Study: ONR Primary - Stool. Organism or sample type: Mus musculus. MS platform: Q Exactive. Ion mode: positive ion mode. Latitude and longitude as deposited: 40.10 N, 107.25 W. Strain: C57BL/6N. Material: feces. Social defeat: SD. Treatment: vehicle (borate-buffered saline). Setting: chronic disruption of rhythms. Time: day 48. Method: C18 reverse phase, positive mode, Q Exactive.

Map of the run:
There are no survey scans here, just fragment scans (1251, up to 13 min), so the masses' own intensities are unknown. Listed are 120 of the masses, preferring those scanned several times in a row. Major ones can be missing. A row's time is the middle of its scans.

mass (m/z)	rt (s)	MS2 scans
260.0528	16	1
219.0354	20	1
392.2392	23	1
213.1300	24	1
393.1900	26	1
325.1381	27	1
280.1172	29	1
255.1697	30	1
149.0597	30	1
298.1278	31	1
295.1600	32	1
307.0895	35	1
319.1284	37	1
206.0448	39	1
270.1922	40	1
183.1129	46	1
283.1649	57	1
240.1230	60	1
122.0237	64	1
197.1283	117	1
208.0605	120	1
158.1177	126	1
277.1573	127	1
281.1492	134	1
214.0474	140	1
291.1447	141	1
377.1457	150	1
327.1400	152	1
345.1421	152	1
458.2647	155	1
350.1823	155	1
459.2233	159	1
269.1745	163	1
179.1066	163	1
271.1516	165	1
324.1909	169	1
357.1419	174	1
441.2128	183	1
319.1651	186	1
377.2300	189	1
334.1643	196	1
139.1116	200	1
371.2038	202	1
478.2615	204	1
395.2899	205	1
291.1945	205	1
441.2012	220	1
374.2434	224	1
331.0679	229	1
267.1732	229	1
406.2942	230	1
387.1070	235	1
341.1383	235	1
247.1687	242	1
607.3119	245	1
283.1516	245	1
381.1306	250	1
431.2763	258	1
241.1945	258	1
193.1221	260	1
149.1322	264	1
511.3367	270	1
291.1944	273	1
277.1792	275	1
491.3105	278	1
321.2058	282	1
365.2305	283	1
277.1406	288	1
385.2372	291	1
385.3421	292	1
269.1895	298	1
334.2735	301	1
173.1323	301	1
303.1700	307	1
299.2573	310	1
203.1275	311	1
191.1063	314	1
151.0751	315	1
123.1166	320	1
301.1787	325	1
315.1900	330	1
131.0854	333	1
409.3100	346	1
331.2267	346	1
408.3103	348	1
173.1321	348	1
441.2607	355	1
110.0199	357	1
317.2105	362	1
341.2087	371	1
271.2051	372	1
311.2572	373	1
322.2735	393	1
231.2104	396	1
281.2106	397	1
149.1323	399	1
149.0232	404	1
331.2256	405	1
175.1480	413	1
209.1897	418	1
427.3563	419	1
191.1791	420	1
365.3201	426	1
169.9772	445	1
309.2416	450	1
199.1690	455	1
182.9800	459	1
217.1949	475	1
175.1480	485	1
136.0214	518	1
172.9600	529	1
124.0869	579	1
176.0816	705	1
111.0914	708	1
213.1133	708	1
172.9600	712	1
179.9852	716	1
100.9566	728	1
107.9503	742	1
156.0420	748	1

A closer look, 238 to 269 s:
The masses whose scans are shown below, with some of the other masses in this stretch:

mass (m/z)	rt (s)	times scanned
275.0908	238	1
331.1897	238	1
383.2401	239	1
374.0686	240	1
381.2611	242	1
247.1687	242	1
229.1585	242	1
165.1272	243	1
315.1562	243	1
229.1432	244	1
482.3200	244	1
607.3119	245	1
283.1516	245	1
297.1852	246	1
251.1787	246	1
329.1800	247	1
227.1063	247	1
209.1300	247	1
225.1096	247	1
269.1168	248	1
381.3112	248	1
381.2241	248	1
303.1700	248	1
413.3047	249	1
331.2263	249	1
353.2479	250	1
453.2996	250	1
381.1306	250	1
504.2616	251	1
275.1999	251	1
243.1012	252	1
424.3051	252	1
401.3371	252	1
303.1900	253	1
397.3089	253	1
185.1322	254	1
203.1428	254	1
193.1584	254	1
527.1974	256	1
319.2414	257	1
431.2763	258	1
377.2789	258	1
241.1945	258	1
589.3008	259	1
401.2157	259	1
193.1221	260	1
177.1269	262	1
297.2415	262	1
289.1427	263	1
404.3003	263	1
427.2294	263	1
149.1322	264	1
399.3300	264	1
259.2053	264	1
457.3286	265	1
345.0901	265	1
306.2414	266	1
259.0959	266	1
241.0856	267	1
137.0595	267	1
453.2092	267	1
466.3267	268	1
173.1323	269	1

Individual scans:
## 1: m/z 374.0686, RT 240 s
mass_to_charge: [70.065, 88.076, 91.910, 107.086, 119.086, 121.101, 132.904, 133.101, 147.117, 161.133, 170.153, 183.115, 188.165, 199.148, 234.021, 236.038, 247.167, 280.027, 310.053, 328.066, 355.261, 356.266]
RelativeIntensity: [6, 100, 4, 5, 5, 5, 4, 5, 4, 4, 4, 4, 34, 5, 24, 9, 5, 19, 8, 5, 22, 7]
Small ions: 133.101 C10H13+, 119.086 C9H11+, 107.086 C8H11+, 88.076 C4H10NO+, 70.065 C4H8N+. No formula scored well. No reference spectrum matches.

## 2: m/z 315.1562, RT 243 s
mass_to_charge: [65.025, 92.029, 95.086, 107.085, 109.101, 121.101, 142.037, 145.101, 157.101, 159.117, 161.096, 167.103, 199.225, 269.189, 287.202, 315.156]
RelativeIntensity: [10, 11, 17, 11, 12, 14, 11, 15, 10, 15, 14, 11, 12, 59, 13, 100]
Best ion formula, uncertain: C17H24NaO4+.

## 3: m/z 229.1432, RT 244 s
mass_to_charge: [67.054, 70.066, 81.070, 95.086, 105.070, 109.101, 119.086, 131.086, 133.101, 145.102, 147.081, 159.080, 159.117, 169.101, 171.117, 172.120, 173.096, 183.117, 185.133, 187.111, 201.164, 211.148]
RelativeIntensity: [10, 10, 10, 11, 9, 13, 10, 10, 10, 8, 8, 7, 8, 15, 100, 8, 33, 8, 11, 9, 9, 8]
Composition C12H21O4+; not identified further. A better scan would help confirm this.

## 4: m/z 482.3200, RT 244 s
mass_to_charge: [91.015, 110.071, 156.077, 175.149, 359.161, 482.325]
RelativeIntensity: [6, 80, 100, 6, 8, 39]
Best ion formula, uncertain: C25H44N3O6+. A better scan would help confirm this. Estimated probability 0.70.
Peaks: 110.071 C5H8N3+; 156.077 C6H10N3O2+; 175.149 C13H19+; 482.325 C25H44N3O6+ (precursor)

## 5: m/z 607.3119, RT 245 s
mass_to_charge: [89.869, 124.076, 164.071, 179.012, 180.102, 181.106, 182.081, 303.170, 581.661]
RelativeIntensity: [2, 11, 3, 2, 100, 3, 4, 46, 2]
Best ion formula, uncertain: C33H43N4O7+. Estimated probability 0.72.
Peaks: 124.076 C7H10NO+; 180.102 C10H14NO2+; 303.170 C17H23N2O3+

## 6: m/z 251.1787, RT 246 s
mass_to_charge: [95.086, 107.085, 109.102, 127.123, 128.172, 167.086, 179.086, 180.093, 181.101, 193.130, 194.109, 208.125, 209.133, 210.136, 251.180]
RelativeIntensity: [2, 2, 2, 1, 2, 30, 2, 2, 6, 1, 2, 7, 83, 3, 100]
Composition C19H23+; not identified further. Estimated probability 1.00.
Peaks: 167.086 C13H11+ (C6H12 lost); 181.101 C14H13+ (C5H10 lost); 209.133 C16H17+ (C3H6 lost); 251.180 C19H23+ (precursor)

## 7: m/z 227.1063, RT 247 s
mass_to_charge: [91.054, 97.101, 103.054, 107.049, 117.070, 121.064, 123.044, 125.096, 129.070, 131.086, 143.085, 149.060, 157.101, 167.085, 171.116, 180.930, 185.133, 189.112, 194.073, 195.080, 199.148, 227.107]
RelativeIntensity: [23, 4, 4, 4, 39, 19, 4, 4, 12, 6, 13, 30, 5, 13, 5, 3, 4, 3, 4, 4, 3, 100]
Composition C15H15O2+; not identified further. Estimated probability 1.00.
Peaks: 91.054 C7H7+; 103.054 C8H7+; 107.049 C7H7O+; 117.070 C9H9+; 121.064 C8H9O+; 123.044 C7H7O2+; 129.070 C10H9+ (C5H6O2 lost); 131.086 C10H11+ (C5H4O2 lost); 143.085 C11H11+ (C4H4O2 lost); 149.060 C9H9O2+ (C6H6 lost); 157.101 C12H13+ (C3H2O2 lost); 167.085 C13H11+ (C2H4O2 lost); 171.116 C13H15+ (C2O2 lost); 195.080 C14H11O+ (CH4O lost); 227.107 C15H15O2+ (precursor)

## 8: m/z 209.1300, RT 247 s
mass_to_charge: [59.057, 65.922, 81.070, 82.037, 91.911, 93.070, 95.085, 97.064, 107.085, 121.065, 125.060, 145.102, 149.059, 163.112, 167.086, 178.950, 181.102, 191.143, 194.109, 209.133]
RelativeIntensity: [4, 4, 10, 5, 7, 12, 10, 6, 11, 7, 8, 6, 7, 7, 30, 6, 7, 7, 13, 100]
Small ions: 163.112 C11H15O+, 125.060 C7H9O2+, 121.065 C8H9O+, 107.085 C8H11+, 95.085 C7H11+, 93.070 C7H9+, 81.070 C6H9+. No formula scored well. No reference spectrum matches.

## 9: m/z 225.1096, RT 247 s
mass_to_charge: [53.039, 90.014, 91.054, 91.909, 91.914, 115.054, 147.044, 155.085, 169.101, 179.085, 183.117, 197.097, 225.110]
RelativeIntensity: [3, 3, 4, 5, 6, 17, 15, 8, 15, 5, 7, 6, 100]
Small ions: 53.039 C4H5+. No formula scored well. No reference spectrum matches.

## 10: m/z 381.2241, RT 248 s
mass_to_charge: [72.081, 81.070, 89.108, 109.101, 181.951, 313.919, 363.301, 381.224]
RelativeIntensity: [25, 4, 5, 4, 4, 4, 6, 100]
Best ion formula, uncertain: C19H34NaO6+. This ion alone may not settle the call.

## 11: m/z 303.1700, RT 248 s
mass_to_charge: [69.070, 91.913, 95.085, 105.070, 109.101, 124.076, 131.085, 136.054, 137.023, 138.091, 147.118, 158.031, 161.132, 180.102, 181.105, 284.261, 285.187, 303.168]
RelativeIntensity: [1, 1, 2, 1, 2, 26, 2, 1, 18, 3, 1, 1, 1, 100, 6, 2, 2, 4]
Best ion formula, uncertain: C17H23N2O3+. Estimated probability 0.53.
Peaks: 124.076 C7H10NO+; 137.023 C7H5O3+; 180.102 C10H14NO2+; 303.168 C17H23N2O3+ (precursor)

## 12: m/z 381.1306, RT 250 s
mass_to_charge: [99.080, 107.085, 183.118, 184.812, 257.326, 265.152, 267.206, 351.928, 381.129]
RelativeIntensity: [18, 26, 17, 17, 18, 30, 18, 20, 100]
Best ion formula, uncertain: C20H22NaO6+.

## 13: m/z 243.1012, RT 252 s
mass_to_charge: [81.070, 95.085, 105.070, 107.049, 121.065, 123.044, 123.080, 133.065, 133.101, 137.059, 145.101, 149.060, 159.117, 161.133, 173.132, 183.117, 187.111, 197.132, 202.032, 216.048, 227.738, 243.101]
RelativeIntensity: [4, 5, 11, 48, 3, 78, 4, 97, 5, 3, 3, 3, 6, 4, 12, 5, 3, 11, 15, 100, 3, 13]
[M+H]+ of C15H14O3, probably Equol, Oc1ccc(C2COc3cc(O)ccc3C2)cc1. Estimated probability 0.86.
Peaks: 95.085 C7H11+; 105.070 C8H9+; 107.049 C7H7O+ hydroxybenzyl; 123.044 C7H7O2+; 123.080 C8H11O+; 133.065 C9H9O+; 159.117 C12H15+ (C3O3 lost); 243.101 C15H15O3+ (precursor)
Chance of each structure for C15H14O3 [M+H]+: Equol, Oc1ccc(C2COc3cc(O)ccc3C2)cc1: 0.86; not listed: 0.14

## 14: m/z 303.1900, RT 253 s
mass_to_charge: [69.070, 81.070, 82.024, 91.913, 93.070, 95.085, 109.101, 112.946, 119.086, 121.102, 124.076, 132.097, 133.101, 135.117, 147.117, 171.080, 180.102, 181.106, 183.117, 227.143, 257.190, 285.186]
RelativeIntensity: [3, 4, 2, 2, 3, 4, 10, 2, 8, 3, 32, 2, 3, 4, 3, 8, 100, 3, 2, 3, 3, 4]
Small ions: 124.076 C7H10NO+, 119.086 C9H11+, 109.101 C8H13+. No formula scored well. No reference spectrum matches.

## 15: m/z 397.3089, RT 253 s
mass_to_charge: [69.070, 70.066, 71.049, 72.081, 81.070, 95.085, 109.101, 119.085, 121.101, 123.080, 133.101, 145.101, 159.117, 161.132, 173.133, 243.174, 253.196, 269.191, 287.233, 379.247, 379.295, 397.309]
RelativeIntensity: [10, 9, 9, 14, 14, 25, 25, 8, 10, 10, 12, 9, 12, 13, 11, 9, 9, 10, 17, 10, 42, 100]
Small ions: 173.133 C13H17+, 161.132 C12H17+, 159.117 C12H15+, 145.101 C11H13+, 133.101 C10H13+, 121.101 C9H13+, 119.085 C9H11+, 109.101 C8H13+, 95.085 C7H11+, 81.070 C6H9+, 72.081 C4H10N+, 71.049 C4H7O+, 70.066 C4H8N+, 69.070 C5H9+. No formula scored well. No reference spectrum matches.

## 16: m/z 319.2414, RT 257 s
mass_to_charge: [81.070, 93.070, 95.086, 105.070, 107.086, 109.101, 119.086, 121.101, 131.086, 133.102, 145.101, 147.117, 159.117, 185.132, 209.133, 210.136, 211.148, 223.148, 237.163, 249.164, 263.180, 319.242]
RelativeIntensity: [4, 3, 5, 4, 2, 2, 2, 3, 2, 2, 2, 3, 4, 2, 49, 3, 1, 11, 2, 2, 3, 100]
Best ion formula, uncertain: C24H31+. This spectrum alone may not be enough to confirm it. Estimated probability 0.69.
Peaks: 81.070 C6H9+; 93.070 C7H9+; 95.086 C7H11+; 105.070 C8H9+; 121.101 C9H13+; 147.117 C11H15+; 159.117 C12H15+; 209.133 C16H17+; 223.148 C17H19+ (C7H12 lost); 263.180 C20H23+ (C4H8 lost); 319.242 C24H31+ (precursor)

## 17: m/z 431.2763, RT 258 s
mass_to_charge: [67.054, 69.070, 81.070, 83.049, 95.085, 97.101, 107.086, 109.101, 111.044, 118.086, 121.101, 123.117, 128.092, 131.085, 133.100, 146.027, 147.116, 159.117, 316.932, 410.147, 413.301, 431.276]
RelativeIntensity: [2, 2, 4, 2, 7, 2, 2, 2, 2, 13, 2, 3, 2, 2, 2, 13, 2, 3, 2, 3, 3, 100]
Best ion formula, uncertain: C24H40NaO5+. This ion alone may not settle the call. Estimated probability 0.90.
Peaks: 67.054 C5H7+; 69.070 C5H9+; 81.070 C6H9+; 83.049 C5H7O+; 95.085 C7H11+; 97.101 C7H13+; 107.086 C8H11+; 109.101 C8H13+; 111.044 C6H7O2+; 121.101 C9H13+; 123.117 C9H15+; 131.085 C10H11+; 133.100 C10H13+; 147.116 C11H15+; 159.117 C12H15+; 431.276 C24H40NaO5+ (precursor)

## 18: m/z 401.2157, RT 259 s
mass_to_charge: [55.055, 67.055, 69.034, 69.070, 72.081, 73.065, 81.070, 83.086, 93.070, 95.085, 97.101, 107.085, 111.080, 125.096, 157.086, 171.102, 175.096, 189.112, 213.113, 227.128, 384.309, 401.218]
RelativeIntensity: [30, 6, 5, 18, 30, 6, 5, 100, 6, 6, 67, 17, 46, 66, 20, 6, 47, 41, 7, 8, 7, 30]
Best ion formula, uncertain: C20H33O8+. Estimated probability 0.70.
Peaks: 55.055 C4H7+; 67.055 C5H7+; 69.034 C4H5O+; 69.070 C5H9+; 73.065 C4H9O+; 81.070 C6H9+; 83.086 C6H11+; 93.070 C7H9+; 95.085 C7H11+; 97.101 C7H13+; 107.085 C8H11+; 111.080 C7H11O+; 125.096 C8H13O+; 157.086 C8H13O3+; 171.102 C9H15O3+; 175.096 C8H15O4+; 189.112 C9H17O4+; 213.113 C11H17O4+; 227.128 C12H19O4+; 401.218 C20H33O8+ (precursor)

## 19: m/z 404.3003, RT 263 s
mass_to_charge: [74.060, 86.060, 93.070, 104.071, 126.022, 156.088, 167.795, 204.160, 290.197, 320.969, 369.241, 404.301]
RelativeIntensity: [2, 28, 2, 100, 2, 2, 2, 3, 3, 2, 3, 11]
A weak lead: CAR 14:0;O2, C21H41NO6, [M+H]+. A better scan would help confirm this. Estimated probability 0.50.
Peaks: 86.060 C4H8NO+; 104.071 C4H10NO2+; 404.301 C21H42NO6+ (precursor)

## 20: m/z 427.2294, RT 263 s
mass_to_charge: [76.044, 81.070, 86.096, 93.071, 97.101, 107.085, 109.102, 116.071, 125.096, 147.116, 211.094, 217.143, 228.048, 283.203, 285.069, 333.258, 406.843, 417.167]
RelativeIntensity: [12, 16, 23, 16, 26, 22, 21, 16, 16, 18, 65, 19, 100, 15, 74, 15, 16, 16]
Small ions: 125.096 C8H13O+, 116.071 C5H10NO2+, 109.102 C8H13+, 107.085 C8H11+, 97.101 C7H13+, 93.071 C7H9+, 86.096 C5H12N+, 81.070 C6H9+. No formula scored well. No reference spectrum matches.

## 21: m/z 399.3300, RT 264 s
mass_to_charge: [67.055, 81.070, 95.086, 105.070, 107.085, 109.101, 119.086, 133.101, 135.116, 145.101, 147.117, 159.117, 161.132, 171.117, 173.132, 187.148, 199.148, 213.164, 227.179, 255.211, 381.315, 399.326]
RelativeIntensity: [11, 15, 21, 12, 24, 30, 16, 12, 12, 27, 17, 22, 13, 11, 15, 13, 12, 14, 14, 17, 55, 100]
Small ions: 173.132 C13H17+, 171.117 C13H15+, 161.132 C12H17+, 159.117 C12H15+, 147.117 C11H15+, 145.101 C11H13+, 135.116 C10H15+, 133.101 C10H13+, 119.086 C9H11+, 109.101 C8H13+, 107.085 C8H11+, 105.070 C8H9+, 95.086 C7H11+, 81.070 C6H9+, 67.055 C5H7+. No formula scored well. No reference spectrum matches.

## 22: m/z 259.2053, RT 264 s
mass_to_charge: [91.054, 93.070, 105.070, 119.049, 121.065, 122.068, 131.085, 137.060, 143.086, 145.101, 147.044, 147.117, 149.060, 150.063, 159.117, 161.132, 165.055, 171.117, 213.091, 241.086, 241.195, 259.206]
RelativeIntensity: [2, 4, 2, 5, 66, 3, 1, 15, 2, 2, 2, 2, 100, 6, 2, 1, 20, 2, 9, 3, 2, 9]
Best ion formula, uncertain: C18H27O+. Some main peaks are unassigned, so the spectrum may be mixed.

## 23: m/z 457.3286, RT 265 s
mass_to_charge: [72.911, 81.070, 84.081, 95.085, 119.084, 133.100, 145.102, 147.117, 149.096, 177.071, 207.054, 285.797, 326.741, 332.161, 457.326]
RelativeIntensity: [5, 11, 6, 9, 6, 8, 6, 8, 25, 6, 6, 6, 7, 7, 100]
Small ions: 149.096 C10H13O+, 147.117 C11H15+, 95.085 C7H11+, 84.081 C5H10N+, 81.070 C6H9+. No formula scored well. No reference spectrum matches.

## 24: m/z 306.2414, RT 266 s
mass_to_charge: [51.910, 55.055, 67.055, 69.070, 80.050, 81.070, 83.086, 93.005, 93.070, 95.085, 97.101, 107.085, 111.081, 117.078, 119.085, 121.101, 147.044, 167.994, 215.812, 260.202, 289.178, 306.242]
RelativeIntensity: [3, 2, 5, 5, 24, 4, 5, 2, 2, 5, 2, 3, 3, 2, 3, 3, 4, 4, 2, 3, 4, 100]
Best ion formula, uncertain: C19H32NO2+. Estimated probability 0.74.
Peaks: 55.055 C4H7+; 67.055 C5H7+; 69.070 C5H9+; 80.050 C5H6N+; 81.070 C6H9+; 83.086 C6H11+; 93.070 C7H9+; 95.085 C7H11+; 97.101 C7H13+; 107.085 C8H11+; 111.081 C7H11O+; 119.085 C9H11+; 121.101 C9H13+; 147.044 C9H7O2+; 306.242 C19H32NO2+ (precursor)

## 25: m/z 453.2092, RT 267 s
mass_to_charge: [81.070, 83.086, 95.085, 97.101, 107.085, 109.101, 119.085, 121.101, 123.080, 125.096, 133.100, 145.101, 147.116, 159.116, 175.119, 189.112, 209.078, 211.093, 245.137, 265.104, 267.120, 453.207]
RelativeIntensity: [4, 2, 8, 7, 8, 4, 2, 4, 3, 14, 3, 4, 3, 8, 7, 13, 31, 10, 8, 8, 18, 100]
Small ions: 159.116 C12H15+, 147.116 C11H15+, 145.101 C11H13+, 125.096 C8H13O+, 121.101 C9H13+, 119.085 C9H11+, 109.101 C8H13+, 107.085 C8H11+, 97.101 C7H13+, 95.085 C7H11+, 83.086 C6H11+, 81.070 C6H9+. Tentative formulas, best first: C21H34NaO9+ 0.19. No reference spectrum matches.

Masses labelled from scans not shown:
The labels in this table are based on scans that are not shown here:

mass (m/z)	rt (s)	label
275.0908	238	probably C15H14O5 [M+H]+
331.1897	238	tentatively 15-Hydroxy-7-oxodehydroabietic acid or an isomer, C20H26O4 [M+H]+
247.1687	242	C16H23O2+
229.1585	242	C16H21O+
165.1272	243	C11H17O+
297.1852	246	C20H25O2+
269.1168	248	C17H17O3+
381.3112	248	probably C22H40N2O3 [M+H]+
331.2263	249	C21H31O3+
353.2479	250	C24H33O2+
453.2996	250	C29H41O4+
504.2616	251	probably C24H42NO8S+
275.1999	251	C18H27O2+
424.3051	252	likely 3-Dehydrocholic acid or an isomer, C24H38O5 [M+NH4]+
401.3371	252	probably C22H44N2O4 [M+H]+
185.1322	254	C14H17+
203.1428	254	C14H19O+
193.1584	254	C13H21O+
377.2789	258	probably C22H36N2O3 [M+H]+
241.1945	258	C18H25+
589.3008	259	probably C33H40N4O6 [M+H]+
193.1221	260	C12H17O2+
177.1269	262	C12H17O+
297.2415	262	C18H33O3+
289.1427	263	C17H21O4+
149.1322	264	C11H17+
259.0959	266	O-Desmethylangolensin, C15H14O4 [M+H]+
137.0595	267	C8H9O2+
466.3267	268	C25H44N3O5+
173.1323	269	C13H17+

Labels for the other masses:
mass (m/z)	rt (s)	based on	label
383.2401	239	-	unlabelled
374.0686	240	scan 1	unlabelled
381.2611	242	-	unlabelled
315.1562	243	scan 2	tentatively C17H24NaO4+
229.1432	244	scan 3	probably C12H21O4+
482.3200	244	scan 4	tentatively C25H44N3O6+
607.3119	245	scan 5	tentatively C33H43N4O7+
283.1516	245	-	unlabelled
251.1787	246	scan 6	C19H23+
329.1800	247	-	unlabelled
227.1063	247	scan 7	C15H15O2+
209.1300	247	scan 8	unlabelled
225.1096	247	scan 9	unlabelled
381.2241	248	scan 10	tentatively C19H34NaO6+
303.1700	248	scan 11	tentatively C17H23N2O3+
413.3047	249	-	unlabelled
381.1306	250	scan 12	tentatively C20H22NaO6+
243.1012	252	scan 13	likely Equol, C15H14O3 [M+H]+
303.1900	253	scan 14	unlabelled
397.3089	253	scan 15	unlabelled
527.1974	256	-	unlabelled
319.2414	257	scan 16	tentatively C24H31+
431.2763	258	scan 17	tentatively C24H40NaO5+
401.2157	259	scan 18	tentatively C20H33O8+
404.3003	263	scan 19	tentatively CAR 14:0;O2, C21H41NO6 [M+H]+
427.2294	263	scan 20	unlabelled
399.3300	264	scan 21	unlabelled
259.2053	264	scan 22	tentatively C18H27O+ (the spectrum may be mixed)
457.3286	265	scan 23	unlabelled
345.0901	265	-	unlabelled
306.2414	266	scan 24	tentatively C19H32NO2+
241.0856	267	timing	probably [M+H-H2O]+ of the molecule that gives 259.0959 (O-Desmethylangolensin)
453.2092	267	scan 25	unlabelled

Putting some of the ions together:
- At 266 s, 2 masses probably come from one molecule, O-Desmethylangolensin (C15H14O4): 259.0959 [M+H]+ and 241.0856 [M+H-H2O]+.